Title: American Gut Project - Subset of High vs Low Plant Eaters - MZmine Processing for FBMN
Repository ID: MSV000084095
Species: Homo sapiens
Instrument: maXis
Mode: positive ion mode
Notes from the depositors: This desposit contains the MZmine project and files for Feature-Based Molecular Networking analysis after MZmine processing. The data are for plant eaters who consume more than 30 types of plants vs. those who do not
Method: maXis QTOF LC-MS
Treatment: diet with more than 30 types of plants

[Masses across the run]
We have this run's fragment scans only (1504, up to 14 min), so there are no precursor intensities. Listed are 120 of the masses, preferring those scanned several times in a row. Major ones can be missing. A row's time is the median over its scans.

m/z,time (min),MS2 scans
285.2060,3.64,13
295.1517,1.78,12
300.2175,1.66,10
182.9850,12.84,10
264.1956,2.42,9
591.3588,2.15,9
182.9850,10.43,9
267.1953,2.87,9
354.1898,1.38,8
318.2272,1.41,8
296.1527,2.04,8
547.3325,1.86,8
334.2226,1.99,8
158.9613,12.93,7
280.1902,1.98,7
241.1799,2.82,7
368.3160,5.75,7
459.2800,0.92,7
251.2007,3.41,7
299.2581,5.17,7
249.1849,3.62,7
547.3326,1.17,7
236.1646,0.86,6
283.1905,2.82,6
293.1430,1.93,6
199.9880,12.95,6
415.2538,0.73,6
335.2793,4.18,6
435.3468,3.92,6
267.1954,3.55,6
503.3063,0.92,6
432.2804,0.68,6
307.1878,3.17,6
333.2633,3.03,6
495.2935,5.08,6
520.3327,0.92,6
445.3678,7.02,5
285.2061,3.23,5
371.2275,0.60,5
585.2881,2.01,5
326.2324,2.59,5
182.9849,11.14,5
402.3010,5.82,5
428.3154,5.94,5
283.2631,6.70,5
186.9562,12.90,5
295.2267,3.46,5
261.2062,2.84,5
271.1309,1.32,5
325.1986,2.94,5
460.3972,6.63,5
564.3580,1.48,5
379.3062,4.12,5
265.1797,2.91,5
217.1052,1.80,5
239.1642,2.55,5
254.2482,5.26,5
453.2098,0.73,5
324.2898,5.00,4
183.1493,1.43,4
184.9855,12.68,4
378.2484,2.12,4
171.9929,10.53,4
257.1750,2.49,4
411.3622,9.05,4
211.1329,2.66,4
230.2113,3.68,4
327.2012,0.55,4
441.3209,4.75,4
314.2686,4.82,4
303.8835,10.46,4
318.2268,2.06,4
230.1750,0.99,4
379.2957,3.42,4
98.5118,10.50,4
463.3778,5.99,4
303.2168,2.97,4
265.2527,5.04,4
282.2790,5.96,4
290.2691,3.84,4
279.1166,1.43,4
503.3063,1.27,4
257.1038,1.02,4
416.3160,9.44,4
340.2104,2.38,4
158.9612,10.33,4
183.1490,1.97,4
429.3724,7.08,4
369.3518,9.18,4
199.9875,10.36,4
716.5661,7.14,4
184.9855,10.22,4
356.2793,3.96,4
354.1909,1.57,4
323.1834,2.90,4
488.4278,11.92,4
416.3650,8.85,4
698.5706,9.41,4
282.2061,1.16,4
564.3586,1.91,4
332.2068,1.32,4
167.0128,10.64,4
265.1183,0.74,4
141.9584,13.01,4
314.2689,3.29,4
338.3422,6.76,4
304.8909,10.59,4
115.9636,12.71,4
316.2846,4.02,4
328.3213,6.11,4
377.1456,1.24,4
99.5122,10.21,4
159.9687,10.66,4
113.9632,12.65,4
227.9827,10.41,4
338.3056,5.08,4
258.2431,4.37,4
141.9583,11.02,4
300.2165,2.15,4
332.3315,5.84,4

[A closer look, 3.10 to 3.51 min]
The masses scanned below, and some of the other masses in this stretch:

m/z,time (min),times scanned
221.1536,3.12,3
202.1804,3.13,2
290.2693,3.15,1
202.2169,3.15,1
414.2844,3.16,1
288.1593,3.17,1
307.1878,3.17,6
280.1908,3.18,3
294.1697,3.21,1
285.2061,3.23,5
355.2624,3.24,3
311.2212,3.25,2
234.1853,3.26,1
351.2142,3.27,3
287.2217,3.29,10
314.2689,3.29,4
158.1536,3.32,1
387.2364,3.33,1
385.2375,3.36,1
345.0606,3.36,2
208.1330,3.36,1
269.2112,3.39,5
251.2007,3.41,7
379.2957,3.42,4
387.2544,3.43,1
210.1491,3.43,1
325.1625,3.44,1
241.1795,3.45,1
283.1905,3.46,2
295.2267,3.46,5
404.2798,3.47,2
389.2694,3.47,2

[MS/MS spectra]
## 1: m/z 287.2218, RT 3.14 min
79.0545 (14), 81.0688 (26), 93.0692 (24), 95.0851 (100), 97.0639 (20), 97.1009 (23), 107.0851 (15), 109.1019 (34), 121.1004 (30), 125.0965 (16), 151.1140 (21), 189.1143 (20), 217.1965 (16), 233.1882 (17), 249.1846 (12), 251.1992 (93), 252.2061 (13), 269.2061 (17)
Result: The ion is C16H31O4+. Estimated probability 1.00.

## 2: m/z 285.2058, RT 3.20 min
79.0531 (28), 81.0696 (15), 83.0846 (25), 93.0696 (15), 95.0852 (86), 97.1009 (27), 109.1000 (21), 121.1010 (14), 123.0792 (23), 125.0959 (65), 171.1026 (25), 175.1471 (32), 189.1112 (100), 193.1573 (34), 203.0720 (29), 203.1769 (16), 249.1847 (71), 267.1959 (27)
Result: The ion is C16H29O4+. Estimated probability 1.00.

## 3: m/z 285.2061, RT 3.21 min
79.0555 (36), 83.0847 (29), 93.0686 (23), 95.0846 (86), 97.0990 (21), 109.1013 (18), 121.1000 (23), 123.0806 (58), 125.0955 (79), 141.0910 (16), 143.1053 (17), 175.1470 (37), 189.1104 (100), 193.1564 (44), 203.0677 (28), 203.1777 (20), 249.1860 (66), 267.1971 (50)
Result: Best ion formula, uncertain: C16H29O4+. A better scan would help confirm this.

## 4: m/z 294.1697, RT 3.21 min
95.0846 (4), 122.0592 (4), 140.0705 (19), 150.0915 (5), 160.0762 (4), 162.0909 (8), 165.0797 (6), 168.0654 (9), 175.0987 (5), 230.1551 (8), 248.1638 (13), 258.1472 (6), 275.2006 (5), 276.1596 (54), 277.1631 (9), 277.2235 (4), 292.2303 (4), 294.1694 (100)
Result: The ion is C16H24NO4+. Estimated probability 0.99.

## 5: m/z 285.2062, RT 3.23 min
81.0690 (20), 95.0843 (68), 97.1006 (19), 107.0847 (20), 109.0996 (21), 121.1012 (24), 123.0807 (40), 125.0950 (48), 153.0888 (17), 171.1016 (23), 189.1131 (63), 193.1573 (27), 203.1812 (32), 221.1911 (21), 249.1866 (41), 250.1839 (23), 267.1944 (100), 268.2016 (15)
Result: Assigned product ions: 267.1944 C16H27O3+, 193.1573 C13H21O+, 171.1016 C9H15O3+, 125.0950 C8H13O+, 123.0807 C8H11O+, 121.1012 C9H13+. The ion is C16H29O4+. Estimated probability 1.00.

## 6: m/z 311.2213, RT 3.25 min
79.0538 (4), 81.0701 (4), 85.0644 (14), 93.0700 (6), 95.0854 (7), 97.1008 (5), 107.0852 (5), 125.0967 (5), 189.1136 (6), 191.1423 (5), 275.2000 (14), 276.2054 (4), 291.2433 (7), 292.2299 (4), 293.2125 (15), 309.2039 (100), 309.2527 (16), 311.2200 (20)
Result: Neutral losses: 2 H2O to 275.2000. Fragment formulas: 275.2000 C18H27O2+, 95.0854 C7H11+, 93.0700 C7H9+, 85.0644 C5H9O+. Best ion formula, uncertain: C18H31O4+.

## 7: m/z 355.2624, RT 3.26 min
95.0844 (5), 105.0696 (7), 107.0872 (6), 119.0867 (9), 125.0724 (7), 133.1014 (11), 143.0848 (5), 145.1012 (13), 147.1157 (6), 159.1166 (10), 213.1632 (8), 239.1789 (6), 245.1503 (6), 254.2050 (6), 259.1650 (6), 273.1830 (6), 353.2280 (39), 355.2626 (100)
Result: Assigned ions: 213.1632 C16H21+, 159.1166 C12H15+, 147.1157 C11H15+, 145.1012 C11H13+, 133.1014 C10H13+, 105.0696 C8H9+. The ion is C24H35O2+.

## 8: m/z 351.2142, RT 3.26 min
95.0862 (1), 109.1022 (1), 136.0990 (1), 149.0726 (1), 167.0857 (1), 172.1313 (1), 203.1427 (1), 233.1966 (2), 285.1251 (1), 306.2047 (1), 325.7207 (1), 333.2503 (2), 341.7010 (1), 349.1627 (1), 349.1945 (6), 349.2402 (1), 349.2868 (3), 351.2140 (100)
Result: Low-mass fragments fit 167.0857 C13H11+. No formula scored well. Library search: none.

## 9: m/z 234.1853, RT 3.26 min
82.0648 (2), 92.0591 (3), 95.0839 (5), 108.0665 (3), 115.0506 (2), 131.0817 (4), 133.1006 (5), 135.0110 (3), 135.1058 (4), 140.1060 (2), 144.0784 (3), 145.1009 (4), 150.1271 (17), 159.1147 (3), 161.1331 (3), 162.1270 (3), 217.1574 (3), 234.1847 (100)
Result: Neutral losses: NH3 to 217.1574. Peaks explained: 217.1574 C15H21O+, 162.1270 C11H16N+, 150.1271 C10H16N+, 145.1009 C11H13+, 133.1006 C10H13+, 82.0648 C5H8N+. The ion is C15H24NO+.

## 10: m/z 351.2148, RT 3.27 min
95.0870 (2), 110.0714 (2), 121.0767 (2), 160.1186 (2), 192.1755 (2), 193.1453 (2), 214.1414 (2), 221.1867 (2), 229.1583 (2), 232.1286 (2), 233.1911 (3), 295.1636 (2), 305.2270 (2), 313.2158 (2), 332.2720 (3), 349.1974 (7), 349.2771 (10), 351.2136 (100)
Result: No formula scored well. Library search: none.

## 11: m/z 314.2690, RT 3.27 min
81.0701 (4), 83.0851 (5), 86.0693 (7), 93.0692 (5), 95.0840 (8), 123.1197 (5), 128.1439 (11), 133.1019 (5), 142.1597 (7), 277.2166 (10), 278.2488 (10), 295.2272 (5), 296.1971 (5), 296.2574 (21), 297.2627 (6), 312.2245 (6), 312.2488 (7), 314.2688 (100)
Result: Neutral losses: H2O to 296.2574. The ion is C18H36NO3+.

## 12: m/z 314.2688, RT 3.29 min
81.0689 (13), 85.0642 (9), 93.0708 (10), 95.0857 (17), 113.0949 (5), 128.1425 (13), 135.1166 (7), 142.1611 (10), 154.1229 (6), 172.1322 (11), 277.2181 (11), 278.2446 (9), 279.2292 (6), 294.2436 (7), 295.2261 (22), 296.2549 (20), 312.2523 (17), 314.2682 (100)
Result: The ion is C18H36NO3+.

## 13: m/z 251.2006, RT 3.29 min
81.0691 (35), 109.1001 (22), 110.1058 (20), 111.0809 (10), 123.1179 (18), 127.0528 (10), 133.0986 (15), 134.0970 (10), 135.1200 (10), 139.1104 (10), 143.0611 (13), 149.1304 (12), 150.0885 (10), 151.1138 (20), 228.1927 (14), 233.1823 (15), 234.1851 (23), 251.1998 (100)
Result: Fragment formulas: 111.0809 C7H11O+, 109.1001 C8H13+, 81.0691 C6H9+. The ion is C16H27O2+.

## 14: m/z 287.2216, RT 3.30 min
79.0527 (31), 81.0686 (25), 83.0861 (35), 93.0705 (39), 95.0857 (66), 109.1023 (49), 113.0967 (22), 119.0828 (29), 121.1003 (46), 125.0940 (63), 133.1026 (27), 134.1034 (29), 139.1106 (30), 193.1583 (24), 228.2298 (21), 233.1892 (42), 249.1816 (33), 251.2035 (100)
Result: Neutral losses: 3 H2O to 233.1892. Assigned ions: 233.1892 C16H25O+, 121.1003 C9H13+, 95.0857 C7H11+. The ion is C16H31O4+.

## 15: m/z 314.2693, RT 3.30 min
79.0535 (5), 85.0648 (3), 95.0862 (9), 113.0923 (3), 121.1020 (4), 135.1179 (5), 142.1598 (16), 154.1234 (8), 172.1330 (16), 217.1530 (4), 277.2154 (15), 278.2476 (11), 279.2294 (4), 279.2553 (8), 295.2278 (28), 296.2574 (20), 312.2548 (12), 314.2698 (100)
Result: Neutral losses: H2O to 296.2574, 2 H2O to 278.2476. The ion is C18H36NO3+.

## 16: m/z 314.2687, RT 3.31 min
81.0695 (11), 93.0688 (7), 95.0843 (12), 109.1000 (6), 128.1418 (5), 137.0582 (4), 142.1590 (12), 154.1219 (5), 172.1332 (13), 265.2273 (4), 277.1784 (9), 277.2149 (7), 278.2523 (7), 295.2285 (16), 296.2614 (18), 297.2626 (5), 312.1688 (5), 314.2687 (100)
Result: The ion is C18H36NO3+.

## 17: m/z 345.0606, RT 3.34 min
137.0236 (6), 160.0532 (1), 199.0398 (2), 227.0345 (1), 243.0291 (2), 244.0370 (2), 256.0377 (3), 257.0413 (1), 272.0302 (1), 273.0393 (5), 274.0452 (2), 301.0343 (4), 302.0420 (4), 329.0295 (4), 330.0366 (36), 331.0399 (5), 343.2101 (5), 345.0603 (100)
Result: C17H13O8+; most likely C17H12O8 as [M+H]+. No structure assigned. Estimated probability 0.96. Likely class: Flavonoids.
Chance of each structure for C17H12O8 [M+H]+:
5,3',4'-Trihydroxy-3-methoxy-6,7-methylenedioxyflavone, COc1c(-c2ccc(O)c(O)c2)oc2cc3c(c(O)c2c1=O)OCO3: 0.48
Wharangin, COc1c(-c2ccc(O)c(O)c2)oc2c3c(cc(O)c2c1=O)OCO3: 0.06
not listed: 0.46

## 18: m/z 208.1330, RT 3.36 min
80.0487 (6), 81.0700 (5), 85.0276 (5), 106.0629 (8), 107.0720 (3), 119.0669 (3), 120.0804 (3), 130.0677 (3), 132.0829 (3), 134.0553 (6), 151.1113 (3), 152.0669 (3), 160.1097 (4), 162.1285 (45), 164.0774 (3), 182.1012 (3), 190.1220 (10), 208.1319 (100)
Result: Neutral losses: H2O to 190.1220. The ion is C12H18NO2+.

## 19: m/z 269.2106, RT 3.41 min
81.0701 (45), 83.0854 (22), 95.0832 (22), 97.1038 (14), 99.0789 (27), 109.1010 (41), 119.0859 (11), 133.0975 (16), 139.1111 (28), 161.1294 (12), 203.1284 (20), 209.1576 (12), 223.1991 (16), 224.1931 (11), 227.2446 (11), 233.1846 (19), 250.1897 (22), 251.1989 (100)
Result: Fragment formulas: 251.1989 C16H27O2+, 109.1010 C8H13+, 81.0701 C6H9+. The ion is C16H29O3+. Estimated probability 0.99.

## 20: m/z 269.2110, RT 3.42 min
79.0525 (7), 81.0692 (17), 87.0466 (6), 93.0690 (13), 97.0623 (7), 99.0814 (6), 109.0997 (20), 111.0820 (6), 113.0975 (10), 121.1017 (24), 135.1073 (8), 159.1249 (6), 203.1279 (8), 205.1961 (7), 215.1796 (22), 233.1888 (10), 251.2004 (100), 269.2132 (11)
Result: The ion is C16H29O3+. Estimated probability 0.98.

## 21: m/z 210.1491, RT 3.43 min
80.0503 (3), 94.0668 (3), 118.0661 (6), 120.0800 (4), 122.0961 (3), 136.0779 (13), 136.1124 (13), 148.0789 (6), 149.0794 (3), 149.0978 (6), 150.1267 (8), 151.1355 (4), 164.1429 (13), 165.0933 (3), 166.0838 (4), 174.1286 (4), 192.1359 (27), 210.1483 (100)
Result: Neutral losses: 2 H2O to 174.1286, CH2O2 to 164.1429, C2H4O2 to 150.1267. C12H20NO2+; most likely C12H19NO2 as [M+H]+. No structure assigned.

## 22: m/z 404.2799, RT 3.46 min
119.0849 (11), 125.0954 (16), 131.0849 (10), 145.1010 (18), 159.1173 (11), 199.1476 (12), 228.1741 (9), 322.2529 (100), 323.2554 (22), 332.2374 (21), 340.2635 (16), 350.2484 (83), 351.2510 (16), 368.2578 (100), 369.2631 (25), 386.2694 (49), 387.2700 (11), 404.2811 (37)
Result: The ion is C24H38NO4+. Estimated probability 1.00. Likely class: Steroids and steroid derivatives.

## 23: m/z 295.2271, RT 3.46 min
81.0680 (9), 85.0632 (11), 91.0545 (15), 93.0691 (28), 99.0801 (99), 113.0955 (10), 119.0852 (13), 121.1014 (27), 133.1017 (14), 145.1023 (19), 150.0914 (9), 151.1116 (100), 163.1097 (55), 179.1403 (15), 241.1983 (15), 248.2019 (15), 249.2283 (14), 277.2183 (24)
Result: Fragment formulas: 151.1116 C10H15O+, 99.0801 C6H11O+. The ion is C18H31O3+. Estimated probability 1.00.

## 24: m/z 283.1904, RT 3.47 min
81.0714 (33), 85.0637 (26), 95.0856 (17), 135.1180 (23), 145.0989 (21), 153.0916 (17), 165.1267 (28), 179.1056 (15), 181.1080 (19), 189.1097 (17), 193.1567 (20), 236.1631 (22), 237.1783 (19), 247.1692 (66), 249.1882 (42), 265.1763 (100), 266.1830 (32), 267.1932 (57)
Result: Neutral losses: 2 H2O to 247.1692. Assigned product ions: 247.1692 C16H23O2+, 165.1267 C11H17O+. Best ion formula, uncertain: C16H27O4+.

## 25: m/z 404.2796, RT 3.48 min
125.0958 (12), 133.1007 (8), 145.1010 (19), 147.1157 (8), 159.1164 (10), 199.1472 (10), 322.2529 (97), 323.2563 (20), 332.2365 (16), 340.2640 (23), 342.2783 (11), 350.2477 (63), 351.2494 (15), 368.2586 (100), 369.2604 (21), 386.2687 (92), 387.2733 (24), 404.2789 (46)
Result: The ion is C24H38NO4+. Estimated probability 1.00.

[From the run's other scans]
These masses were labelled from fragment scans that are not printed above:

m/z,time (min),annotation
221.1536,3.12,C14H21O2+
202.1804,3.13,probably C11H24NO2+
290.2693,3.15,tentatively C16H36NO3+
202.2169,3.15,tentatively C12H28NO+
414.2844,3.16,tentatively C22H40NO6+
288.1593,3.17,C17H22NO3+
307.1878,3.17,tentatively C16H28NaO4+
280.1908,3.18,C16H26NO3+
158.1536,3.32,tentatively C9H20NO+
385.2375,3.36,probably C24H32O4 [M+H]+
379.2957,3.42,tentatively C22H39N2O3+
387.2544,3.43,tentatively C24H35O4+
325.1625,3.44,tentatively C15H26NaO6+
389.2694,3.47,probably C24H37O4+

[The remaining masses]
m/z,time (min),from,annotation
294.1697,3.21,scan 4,C16H24NO4+
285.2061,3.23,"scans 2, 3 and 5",C16H29O4+
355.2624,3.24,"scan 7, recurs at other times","probably C24H35O2+ (perhaps background, or a peak's tail)"
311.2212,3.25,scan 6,tentatively C18H31O4+
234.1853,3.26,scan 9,probably C15H24NO+
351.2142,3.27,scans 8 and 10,no label
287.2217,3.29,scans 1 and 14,C16H31O4+
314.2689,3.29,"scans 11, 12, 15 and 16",probably C18H36NO3+
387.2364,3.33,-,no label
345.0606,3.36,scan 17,probably C17H12O8 [M+H]+
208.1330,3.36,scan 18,probably C12H18NO2+
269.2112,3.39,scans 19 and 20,C16H29O3+
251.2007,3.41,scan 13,probably C16H27O2+
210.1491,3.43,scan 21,probably C12H19NO2 [M+H]+
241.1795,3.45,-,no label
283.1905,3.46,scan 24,tentatively C16H27O4+
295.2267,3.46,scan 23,C18H31O3+
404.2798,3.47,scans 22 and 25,C24H38NO4+